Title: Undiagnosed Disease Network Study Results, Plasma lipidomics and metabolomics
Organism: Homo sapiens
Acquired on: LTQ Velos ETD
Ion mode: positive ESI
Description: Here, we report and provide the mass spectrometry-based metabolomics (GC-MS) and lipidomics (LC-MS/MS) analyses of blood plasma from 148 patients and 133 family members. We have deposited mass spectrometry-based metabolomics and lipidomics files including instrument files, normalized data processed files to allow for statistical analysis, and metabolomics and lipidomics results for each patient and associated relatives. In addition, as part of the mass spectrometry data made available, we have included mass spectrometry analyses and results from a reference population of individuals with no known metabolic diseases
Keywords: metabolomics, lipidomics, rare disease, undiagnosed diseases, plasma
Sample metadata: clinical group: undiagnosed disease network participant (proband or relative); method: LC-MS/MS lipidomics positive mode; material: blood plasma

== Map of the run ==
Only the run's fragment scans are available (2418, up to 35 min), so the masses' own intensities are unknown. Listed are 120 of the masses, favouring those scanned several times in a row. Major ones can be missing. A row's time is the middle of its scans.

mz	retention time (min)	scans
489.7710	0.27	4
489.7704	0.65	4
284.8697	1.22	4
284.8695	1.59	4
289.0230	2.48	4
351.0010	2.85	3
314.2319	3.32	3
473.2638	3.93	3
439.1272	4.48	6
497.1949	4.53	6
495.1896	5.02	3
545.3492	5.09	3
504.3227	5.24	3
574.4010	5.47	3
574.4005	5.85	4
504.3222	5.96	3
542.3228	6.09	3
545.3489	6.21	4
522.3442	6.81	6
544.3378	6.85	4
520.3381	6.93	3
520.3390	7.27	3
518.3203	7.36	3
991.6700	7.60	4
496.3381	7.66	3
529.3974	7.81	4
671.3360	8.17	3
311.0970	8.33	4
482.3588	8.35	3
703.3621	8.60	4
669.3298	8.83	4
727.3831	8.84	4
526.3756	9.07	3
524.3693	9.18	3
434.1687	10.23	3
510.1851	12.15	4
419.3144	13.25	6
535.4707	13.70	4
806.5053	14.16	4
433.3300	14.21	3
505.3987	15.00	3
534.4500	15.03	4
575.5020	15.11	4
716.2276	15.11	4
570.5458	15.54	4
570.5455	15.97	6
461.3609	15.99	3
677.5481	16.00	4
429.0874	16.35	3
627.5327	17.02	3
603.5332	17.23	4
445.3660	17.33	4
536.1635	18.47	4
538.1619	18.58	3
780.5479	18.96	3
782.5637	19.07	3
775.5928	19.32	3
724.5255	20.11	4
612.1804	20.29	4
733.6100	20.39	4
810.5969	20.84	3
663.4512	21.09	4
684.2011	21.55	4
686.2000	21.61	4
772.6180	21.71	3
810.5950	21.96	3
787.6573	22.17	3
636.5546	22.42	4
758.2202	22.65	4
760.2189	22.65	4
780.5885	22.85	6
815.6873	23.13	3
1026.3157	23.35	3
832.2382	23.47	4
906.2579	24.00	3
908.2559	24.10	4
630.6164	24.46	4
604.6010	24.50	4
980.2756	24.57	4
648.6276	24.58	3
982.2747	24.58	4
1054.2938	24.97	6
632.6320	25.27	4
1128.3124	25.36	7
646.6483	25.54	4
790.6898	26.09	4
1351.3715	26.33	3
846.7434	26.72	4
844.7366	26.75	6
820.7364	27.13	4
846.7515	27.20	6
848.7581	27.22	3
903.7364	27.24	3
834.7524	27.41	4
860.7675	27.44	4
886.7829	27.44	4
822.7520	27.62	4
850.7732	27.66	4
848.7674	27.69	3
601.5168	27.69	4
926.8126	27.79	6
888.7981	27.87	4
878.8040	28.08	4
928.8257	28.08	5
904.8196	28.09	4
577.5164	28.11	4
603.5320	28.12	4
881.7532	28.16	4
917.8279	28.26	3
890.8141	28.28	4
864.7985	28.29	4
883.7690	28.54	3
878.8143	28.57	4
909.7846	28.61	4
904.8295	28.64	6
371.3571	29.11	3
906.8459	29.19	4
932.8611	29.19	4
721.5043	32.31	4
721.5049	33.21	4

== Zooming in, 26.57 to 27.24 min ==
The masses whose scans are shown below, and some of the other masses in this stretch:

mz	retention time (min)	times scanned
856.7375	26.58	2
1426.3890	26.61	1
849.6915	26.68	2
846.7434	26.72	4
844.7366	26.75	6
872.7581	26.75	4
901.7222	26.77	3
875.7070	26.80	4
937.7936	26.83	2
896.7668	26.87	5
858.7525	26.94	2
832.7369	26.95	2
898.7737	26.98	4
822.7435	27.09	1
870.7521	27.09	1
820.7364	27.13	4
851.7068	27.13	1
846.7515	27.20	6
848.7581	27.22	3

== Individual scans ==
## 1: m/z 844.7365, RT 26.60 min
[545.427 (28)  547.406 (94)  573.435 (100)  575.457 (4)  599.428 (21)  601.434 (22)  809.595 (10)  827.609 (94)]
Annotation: The ion is C53H98NO6+. This scan alone may not settle the call. Some main peaks are unassigned, so the spectrum may be mixed.

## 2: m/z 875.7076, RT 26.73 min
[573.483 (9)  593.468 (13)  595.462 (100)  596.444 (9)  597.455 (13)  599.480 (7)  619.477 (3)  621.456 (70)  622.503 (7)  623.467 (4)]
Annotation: The ion is C55H96NaO6+. This scan alone may not settle the call. Some main peaks are unassigned, so the spectrum may be mixed.

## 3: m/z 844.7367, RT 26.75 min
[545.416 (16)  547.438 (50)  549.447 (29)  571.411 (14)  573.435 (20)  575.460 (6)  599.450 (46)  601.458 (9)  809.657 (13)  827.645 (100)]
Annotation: Tentative composition C53H98NO6+. Some main peaks are unassigned, so the spectrum may be mixed.

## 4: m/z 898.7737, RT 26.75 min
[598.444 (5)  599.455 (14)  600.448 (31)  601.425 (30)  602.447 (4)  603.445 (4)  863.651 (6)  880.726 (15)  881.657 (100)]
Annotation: Tentative composition C57H102NO6+. What was isolated is the M+2 isotope of that ion.

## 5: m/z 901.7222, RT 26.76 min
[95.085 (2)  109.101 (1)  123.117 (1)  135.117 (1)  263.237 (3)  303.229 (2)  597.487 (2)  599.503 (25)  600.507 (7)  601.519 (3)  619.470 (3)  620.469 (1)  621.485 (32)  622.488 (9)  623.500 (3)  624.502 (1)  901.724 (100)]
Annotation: Tentative composition C57H98NaO6+.
Peaks:
  95.085 C7H11+
  109.101 C8H13+
  263.237 C18H31O+
  303.229 C18H32NaO2+
  597.487 C39H65O4+
  599.503 C39H67O4+
  601.519 C39H69O4+
  901.724 C57H98NaO6+ precursor

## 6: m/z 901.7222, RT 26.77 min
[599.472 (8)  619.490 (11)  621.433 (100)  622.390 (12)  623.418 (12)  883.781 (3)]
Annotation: The ion is C57H98NaO6+. This scan alone may not settle the call. Some main peaks are unassigned, so the spectrum may be mixed.

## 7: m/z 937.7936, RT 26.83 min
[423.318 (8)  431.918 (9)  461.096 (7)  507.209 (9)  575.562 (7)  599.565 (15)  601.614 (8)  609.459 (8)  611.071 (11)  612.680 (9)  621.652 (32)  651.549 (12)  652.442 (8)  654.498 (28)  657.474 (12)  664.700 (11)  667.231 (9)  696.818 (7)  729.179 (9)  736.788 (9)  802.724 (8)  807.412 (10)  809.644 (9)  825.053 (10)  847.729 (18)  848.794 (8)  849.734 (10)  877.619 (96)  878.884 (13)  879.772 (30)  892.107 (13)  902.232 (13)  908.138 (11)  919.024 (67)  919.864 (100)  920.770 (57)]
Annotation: Tentative composition C59H105N2O6+. This ion alone may not settle the call.

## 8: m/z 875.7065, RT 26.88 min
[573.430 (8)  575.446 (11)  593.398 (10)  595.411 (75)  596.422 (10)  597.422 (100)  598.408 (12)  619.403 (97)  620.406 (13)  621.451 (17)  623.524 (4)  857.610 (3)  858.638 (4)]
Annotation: The ion is C55H96NaO6+. This scan alone may not settle the call. Some main peaks are unassigned, so the spectrum may be mixed.

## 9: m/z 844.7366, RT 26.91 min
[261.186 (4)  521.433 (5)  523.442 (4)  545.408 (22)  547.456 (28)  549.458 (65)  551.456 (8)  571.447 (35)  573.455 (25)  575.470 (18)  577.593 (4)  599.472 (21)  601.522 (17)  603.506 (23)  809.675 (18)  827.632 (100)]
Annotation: The ion is C53H98NO6+. This scan alone may not settle the call. Some main peaks are unassigned, so the spectrum may be mixed.

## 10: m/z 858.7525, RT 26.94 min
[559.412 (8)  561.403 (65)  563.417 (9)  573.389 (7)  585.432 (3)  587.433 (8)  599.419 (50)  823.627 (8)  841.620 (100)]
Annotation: The ion is C54H100NO6+. This scan alone may not settle the call. Some main peaks are unassigned, so the spectrum may be mixed.

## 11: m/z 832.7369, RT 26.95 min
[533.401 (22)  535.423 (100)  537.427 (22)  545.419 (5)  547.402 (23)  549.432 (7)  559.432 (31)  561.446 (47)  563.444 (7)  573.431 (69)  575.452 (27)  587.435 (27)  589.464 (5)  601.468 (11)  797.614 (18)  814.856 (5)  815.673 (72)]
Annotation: Tentative composition C52H98NO6+. Some main peaks are unassigned, so the spectrum may be mixed.

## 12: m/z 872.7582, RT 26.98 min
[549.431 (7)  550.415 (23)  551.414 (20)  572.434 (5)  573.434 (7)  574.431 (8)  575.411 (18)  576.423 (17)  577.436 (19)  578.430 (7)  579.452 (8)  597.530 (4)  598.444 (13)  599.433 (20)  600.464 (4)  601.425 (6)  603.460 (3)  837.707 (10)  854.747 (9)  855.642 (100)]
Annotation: The ion is C55H100NO6+. What was isolated is the M+2 isotope of that ion.

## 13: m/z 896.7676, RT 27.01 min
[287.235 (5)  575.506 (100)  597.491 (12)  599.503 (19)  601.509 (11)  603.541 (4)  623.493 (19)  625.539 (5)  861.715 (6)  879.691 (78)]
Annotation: The ion is C57H102NO6+.

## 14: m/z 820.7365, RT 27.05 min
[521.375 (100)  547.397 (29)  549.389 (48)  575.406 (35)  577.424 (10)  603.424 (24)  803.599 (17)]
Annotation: The ion is C51H98NO6+. This scan alone may not settle the call. Some main peaks are unassigned, so the spectrum may be mixed.

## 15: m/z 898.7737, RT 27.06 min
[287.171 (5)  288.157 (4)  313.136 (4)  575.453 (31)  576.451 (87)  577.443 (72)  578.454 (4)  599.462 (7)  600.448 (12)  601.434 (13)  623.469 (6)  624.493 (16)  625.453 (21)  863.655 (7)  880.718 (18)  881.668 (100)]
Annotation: The ion is C57H102NO6+. What was isolated is the M+2 isotope of that ion.

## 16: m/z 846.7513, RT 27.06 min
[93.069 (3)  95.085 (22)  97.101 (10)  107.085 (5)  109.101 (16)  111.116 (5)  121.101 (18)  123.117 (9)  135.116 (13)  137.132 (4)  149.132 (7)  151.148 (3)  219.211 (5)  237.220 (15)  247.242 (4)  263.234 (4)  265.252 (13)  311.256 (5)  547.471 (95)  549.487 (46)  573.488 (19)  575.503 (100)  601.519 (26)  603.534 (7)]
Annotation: triacylglycerol; TG 50:3; C53H96O6; [M+NH4]+.
Peaks:
  95.085 C7H11+
  97.101 C7H13+
  107.085 C8H11+
  109.101 C8H13+
  111.116 C8H15+
  121.101 C9H13+
  123.117 C9H15+
  135.116 C10H15+
  149.132 C11H17+
  219.211 C16H27+
  237.220 C16H29O+
  247.242 C18H31+
  265.252 C18H33O+
  547.471 C35H63O4+
  549.487 C35H65O4+
  573.488 C37H65O4+
  575.503 C37H67O4+
  601.519 C39H69O4+
  603.534 C39H71O4+

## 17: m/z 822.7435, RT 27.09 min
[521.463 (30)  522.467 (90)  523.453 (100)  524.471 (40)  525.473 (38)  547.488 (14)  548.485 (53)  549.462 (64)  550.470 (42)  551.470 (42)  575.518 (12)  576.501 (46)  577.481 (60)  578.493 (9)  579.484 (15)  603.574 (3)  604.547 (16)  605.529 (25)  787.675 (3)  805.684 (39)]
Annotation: Tentative composition C51H98NO6+. What was isolated is the M+2 isotope of that ion.

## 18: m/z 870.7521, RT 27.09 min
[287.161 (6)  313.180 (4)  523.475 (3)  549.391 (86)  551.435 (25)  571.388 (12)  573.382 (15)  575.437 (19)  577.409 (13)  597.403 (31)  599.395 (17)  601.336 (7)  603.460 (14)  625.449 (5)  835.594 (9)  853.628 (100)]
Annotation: Tentative composition C55H100NO6+. Some main peaks are unassigned, so the spectrum may be mixed.

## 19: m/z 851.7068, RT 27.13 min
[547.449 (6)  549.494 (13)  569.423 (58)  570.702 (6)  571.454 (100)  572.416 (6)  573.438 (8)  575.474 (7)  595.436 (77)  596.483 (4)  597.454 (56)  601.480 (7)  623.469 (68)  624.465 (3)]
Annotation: Elutes with scan 16, and together they fit one molecule, C53H96O6, as [M+NH4]+ there and [M+Na]+ here. The ion is then C53H96NaO6+.

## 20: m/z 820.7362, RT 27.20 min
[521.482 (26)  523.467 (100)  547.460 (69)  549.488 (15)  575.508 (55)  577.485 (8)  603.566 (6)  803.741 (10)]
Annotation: The ion is C51H98NO6+.

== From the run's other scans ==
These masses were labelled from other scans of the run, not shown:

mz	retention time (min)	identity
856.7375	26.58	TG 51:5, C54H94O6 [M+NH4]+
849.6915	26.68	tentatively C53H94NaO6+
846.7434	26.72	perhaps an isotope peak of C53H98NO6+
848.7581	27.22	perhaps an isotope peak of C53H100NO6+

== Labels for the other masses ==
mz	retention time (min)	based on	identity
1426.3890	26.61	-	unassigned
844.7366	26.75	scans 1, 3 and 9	probably C53H98NO6+ (the spectrum may be mixed)
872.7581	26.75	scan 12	perhaps an isotope peak of C55H100NO6+
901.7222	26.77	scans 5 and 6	tentatively C57H98NaO6+
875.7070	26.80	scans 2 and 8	probably C55H96NaO6+ (the spectrum may be mixed)
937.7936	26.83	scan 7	tentatively C59H105N2O6+
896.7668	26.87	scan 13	probably C57H102NO6+
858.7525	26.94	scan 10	probably C54H100NO6+ (the spectrum may be mixed)
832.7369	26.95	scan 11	tentatively C52H98NO6+ (the spectrum may be mixed)
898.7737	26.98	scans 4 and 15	perhaps an isotope peak of C57H102NO6+
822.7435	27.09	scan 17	perhaps an isotope peak of C51H98NO6+
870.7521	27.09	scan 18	tentatively C55H100NO6+ (the spectrum may be mixed)
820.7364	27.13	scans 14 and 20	probably C51H98NO6+ (the spectrum may be mixed)
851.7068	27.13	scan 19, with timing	probably [M+Na]+ of the molecule that gives 846.7515 (TG 50:3)
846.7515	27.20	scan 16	TG 50:3, C53H96O6 [M+NH4]+

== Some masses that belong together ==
- At 27.20 min, 2 masses probably come from one molecule, TG 50:3 (C53H96O6): 846.7515 [M+NH4]+ and 851.7068 [M+Na]+.